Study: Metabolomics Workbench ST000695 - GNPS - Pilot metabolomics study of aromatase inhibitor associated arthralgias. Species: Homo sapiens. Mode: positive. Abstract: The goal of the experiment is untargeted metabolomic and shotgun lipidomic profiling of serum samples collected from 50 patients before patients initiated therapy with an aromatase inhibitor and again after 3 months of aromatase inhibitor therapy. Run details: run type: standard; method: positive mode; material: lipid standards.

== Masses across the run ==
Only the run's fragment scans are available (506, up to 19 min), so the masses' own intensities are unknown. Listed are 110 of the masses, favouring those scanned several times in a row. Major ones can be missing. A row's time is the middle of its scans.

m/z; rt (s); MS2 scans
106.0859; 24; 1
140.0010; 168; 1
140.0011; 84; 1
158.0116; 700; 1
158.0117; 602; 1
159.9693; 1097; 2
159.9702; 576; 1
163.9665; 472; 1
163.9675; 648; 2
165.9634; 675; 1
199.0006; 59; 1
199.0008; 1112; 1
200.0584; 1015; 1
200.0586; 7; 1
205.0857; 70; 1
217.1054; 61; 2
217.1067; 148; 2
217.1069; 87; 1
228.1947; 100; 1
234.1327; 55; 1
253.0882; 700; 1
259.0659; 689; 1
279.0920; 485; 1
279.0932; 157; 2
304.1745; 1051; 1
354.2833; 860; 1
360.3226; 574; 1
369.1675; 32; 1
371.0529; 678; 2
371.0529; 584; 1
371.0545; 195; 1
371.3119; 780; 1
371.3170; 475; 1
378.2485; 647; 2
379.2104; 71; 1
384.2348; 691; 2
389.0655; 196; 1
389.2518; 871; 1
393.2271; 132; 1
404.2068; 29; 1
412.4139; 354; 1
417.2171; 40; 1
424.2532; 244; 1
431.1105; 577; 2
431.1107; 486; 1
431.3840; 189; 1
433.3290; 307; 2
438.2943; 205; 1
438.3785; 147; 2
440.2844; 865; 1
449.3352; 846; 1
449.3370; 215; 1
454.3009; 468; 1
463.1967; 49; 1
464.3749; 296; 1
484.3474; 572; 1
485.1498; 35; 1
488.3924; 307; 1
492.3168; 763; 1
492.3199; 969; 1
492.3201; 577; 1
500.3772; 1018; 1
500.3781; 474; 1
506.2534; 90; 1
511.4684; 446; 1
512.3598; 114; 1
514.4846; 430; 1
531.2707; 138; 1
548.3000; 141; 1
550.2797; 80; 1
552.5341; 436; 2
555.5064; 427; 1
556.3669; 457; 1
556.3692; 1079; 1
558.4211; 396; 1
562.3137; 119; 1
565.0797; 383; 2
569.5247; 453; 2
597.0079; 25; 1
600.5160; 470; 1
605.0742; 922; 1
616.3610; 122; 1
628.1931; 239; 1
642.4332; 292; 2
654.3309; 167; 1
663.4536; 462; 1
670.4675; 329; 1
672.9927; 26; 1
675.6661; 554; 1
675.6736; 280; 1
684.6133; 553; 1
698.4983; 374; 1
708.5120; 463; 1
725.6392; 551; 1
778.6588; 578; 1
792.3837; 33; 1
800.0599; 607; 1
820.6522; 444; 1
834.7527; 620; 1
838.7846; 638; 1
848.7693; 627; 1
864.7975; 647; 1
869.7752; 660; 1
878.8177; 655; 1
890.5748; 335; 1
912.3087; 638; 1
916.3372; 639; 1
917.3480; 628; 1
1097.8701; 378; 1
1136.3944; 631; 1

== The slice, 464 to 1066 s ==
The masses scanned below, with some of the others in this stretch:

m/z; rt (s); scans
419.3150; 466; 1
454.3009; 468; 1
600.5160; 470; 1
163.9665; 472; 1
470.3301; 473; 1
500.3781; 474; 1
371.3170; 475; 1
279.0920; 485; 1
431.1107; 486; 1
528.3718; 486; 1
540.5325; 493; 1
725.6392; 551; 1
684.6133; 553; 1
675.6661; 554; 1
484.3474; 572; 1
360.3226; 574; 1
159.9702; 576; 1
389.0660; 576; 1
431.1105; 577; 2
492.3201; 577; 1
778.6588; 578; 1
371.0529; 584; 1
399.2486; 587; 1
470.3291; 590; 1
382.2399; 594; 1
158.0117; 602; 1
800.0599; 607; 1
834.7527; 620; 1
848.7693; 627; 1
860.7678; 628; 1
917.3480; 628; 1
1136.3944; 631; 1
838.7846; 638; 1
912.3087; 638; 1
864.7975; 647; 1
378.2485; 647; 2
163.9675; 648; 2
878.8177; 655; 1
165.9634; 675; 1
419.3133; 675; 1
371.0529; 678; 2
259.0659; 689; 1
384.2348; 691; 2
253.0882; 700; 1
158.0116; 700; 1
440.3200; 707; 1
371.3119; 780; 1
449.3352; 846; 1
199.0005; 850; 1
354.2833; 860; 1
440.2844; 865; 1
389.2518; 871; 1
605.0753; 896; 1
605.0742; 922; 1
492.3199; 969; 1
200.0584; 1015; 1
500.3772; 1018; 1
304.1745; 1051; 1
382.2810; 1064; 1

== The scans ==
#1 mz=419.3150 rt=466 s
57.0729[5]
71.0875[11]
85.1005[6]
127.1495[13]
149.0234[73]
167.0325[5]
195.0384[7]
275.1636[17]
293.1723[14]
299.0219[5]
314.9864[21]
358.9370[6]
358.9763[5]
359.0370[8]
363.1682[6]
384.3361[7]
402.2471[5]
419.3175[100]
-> The ion is C26H43O4+.
Fragment ions:
- 85.1005 C6H13+
- 149.0234 C8H5O3+
- 167.0325 C8H7O4+
- 275.1636 C17H23O3+
- 293.1723 C17H25O4+
- 419.3175 C26H43O4+ precursor
Possible structures for C26H42O4 [M+H]+ (probability):
- bis(4,5-dimethylheptyl) benzene-1,2-dicarboxylate, CCC(C)C(C)CCCOC(=O)c1ccccc1C(=O)OCCCC(C)C(C)CC: 5%
- Diisononyl phthalate, CC(C)CCCCCCOC(=O)c1ccccc1C(=O)OCCCCCCC(C)C: 5%
- CCCC(C)(C)CCCOC(=O)c1ccccc1C(=O)OCCCC(C)CC(C)C: 4%
- not listed: 86%

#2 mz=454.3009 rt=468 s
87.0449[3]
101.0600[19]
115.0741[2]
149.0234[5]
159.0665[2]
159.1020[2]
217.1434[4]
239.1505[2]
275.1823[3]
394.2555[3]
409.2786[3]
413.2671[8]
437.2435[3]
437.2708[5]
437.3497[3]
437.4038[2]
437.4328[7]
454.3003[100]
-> Neutral losses: CH3NO to 409.2786. By mass alone: 87.0449 C4H7O2+.

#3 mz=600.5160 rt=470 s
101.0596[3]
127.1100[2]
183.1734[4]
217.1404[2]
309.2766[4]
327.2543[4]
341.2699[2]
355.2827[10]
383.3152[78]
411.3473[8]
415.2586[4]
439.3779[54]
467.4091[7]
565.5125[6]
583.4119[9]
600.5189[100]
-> [M+NH4]+ of TG 32:0, C35H66O6 (rule-based lipid annotation).
Fragment ions:
- 183.1734 C12H23O+
- 309.2766 C20H37O2+
- 355.2827 C21H39O4+
- 383.3152 C23H43O4+
- 411.3473 C25H47O4+
- 439.3779 C27H51O4+
- 467.4091 C29H55O4+
- 600.5189 C35H70NO6+ precursor

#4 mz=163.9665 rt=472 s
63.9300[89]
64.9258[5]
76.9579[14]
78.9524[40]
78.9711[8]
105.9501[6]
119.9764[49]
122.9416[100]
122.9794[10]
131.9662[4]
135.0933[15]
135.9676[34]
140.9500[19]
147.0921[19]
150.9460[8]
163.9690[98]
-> Likely inorganic or metal-containing ion.

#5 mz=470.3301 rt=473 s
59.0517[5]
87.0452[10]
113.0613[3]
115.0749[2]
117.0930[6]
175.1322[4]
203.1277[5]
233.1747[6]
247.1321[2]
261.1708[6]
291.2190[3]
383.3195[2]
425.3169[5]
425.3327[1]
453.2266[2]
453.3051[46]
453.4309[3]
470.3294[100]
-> Neutral losses: NH3 to 453.3051. By mass alone: 87.0452 C4H7O2+.

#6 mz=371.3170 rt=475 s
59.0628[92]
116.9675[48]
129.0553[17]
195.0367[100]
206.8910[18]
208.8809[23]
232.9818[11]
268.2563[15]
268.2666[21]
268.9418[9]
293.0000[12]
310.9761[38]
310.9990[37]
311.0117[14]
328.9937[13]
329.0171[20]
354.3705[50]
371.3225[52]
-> Tentative composition C22H43O4+. The call may need more than this one scan. Much of the strong signal is not assigned to this ion.

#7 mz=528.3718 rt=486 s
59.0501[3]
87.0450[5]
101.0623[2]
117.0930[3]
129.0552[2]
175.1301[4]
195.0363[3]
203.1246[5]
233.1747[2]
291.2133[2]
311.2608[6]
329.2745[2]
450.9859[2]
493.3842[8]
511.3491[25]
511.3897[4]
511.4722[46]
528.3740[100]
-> Tentative composition C25H54NO10+. The call may need more than this one scan.

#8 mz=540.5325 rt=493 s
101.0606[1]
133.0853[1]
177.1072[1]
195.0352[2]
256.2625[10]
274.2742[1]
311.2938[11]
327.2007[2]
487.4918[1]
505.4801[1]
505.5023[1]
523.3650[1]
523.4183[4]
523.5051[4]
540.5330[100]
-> Tentative composition C34H70NO3+.
Fragment ions:
- 101.0606 C5H9O2+
- 256.2625 C16H34NO+
- 274.2742 C16H36NO2+
- 311.2938 C20H39O2+
- 523.5051 C34H67O3+ (loss of NH3)
- 540.5330 C34H70NO3+ precursor

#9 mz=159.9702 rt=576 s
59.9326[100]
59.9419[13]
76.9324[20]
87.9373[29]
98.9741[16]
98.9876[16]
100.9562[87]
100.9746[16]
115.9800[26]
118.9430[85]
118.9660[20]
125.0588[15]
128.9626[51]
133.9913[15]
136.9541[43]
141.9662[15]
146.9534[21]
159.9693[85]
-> Likely inorganic or metal-containing ion.

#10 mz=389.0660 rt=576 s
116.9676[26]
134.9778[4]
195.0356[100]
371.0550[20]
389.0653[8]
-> Possibly a dimer of the ion at 195.0356. Neutral losses: H2O to 371.0550. Ranked ion formulas (unconfirmed): C13H18N4O6PS+ 0.36.

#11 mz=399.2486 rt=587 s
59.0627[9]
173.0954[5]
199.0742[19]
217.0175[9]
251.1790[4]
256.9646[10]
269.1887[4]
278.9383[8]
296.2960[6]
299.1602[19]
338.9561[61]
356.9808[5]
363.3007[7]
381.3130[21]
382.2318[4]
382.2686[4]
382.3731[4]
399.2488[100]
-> Tentative composition C18H40O7P+. The call may need more than this one scan.

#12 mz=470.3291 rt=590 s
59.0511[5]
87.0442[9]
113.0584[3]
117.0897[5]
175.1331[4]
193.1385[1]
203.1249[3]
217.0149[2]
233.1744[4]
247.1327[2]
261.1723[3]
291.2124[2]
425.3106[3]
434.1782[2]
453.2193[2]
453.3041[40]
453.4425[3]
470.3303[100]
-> Neutral losses: NH3 to 453.3041. By mass alone: 87.0442 C4H7O2+.

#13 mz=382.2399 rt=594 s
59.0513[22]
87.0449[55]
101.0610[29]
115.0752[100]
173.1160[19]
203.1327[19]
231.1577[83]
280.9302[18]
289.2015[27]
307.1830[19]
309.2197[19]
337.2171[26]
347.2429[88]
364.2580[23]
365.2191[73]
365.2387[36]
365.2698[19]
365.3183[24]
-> Neutral losses: CH3NO to 337.2171. By mass alone: 87.0449 C4H7O2+.

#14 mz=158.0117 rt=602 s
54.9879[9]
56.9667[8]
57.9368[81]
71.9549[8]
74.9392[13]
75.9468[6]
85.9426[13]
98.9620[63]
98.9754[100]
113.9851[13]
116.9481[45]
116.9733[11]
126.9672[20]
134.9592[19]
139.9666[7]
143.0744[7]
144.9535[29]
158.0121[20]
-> Likely inorganic or metal-containing ion.

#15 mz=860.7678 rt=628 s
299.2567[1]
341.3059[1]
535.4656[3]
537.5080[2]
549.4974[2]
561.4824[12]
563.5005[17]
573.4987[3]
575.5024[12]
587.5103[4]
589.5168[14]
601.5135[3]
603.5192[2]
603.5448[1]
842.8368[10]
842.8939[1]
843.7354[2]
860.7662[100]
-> The ion is C54H102NO6+. Likely class: Glycerolipids.
Fragment ions:
- 299.2567 C18H35O3+
- 341.3059 C21H41O3+
- 561.4824 C36H65O4+
- 563.5005 C36H67O4+
- 575.5024 C37H67O4+
- 589.5168 C38H69O4+
- 601.5135 C39H69O4+
- 843.7354 C54H99O6+ (loss of NH3)
- 860.7662 C54H102NO6+ precursor

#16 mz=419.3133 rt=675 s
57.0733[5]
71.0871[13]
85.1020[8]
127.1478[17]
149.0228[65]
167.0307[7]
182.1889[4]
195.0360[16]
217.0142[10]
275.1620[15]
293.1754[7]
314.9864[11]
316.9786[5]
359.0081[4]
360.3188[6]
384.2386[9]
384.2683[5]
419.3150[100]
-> Likely formula C26H42O4 ([M+H]+, ion C26H43O4+). Likely class: Benzene and substituted derivatives.
Fragment ions:
- 85.1020 C6H13+
- 127.1478 C9H19+
- 149.0228 C8H5O3+
- 275.1620 C17H23O3+
- 293.1754 C17H25O4+
- 419.3150 C26H43O4+ precursor
Possible structures for C26H42O4 [M+H]+ (probability):
- Diisononyl phthalate, CC(C)CCCCCCOC(=O)c1ccccc1C(=O)OCCCCCCC(C)C: 11%
- Bis(3,5,5-trimethylhexyl) phthalate, CC(CCOC(=O)c1ccccc1C(=O)OCCC(C)CC(C)(C)C)CC(C)(C)C: 6%
- bis(4,5-dimethylheptyl) benzene-1,2-dicarboxylate, CCC(C)C(C)CCCOC(=O)c1ccccc1C(=O)OCCCC(C)C(C)CC: 6%
- bis(4,6-dimethylheptyl) benzene-1,2-dicarboxylate, CC(C)CC(C)CCCOC(=O)c1ccccc1C(=O)OCCCC(C)CC(C)C: 5%
- bis(4,5,5-trimethylhexyl) benzene-1,2-dicarboxylate, CC(CCCOC(=O)c1ccccc1C(=O)OCCCC(C)C(C)(C)C)C(C)(C)C: 5%
- not listed: 67%

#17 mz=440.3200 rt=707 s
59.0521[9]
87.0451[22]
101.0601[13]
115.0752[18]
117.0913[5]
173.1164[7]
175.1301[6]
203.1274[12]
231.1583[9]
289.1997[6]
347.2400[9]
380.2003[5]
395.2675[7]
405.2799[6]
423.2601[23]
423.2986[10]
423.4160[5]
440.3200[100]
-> By mass alone: 87.0451 C4H7O2+.

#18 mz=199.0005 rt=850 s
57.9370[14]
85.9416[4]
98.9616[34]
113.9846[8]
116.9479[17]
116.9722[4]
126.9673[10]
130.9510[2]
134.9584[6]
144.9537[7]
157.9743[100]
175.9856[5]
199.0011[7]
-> Likely inorganic or metal-containing ion.

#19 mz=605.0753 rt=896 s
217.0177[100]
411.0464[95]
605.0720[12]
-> Ranked ion formulas (unconfirmed): C26H21O17+ 0.44.

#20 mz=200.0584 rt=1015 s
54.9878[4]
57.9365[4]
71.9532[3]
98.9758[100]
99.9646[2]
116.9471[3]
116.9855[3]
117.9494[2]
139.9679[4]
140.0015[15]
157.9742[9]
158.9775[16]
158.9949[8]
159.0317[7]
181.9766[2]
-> Likely calcium adduct ion: CaC7H14NO3+.

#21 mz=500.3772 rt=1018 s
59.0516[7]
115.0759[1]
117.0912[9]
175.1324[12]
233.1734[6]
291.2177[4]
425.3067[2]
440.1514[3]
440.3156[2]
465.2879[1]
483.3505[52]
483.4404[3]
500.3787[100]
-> [M+NH4]+ of C24H50O9; a weak lead is PPG (8), CC(O)COC(C)COC(C)COC(C)COC(C)COC(C)COC(C)COC(C)CO or something close to it.
Fragment ions:
- 117.0912 C6H13O2+
- 175.1324 C9H19O3+
- 233.1734 C12H25O4+
- 483.3505 C24H51O9+ (loss of NH3)
- 500.3787 C24H54NO9+ precursor
Possible structures for C24H50O9 [M+NH4]+ (probability):
- PPG (8), CC(O)COC(C)COC(C)COC(C)COC(C)COC(C)COC(C)COC(C)CO: 10%
- CC(O)COC(C)COC(C)COC(C)COCC(C)OCC(C)OCC(C)OCC(C)O: 7%
- OCCCOCCCOCCCOCCCOCCCOCCCOCCCOCCCO: 6%
- not listed: 77%

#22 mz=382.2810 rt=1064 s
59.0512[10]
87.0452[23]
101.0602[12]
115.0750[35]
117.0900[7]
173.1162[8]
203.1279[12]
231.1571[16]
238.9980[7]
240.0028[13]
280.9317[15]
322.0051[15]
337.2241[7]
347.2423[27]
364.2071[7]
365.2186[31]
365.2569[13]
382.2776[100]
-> Neutral losses: H2O + NH3 to 347.2423, C2H7N to 337.2241. By mass alone: 87.0452 C4H7O2+.

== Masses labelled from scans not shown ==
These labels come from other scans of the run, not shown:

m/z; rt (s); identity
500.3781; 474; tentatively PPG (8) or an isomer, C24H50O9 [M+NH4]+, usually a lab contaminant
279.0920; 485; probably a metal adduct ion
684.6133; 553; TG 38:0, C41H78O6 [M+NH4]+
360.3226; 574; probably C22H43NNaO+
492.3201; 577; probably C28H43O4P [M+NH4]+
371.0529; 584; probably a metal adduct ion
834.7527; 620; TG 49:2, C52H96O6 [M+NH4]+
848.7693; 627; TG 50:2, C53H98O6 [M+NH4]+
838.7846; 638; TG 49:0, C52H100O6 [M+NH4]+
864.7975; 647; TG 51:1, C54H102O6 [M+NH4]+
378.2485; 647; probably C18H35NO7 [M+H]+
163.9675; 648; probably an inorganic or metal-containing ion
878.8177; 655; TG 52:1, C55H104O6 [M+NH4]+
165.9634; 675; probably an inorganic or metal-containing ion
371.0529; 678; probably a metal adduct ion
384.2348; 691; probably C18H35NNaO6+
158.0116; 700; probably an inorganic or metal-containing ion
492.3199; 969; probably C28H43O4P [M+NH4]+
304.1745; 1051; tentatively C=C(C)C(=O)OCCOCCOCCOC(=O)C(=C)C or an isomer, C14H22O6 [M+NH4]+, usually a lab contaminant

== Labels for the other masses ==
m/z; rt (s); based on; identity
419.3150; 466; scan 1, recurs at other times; C26H43O4+ (perhaps background, or a peak's tail)
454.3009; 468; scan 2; unknown
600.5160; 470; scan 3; TG 32:0, C35H66O6 [M+NH4]+
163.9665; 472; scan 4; probably an inorganic or metal-containing ion
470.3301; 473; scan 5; unknown
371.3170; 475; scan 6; tentatively C22H43O4+ (the spectrum may be mixed)
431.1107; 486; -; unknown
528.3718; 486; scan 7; tentatively C25H54NO10+
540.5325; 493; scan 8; tentatively C34H70NO3+
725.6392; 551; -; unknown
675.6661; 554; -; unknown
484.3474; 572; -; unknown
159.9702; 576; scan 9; probably an inorganic or metal-containing ion
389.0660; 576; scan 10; unknown
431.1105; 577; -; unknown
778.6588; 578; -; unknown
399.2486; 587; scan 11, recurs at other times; tentatively C18H40O7P+ (perhaps background, or a peak's tail)
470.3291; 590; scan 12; unknown
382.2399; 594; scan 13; unknown
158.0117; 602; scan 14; probably an inorganic or metal-containing ion
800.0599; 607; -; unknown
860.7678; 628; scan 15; C54H102NO6+
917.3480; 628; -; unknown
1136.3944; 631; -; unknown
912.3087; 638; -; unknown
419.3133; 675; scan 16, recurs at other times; probably C26H42O4 [M+H]+ (perhaps background, or a peak's tail)
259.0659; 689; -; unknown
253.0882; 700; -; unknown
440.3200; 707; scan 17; unknown
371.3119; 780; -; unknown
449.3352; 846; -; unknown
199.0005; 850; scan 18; probably an inorganic or metal-containing ion
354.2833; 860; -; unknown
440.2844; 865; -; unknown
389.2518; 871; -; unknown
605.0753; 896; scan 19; unknown
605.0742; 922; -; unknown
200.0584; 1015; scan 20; probably a calcium adduct ion
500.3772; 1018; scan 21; tentatively PPG (8) or an isomer, C24H50O9 [M+NH4]+, usually a lab contaminant
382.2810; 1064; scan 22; unknown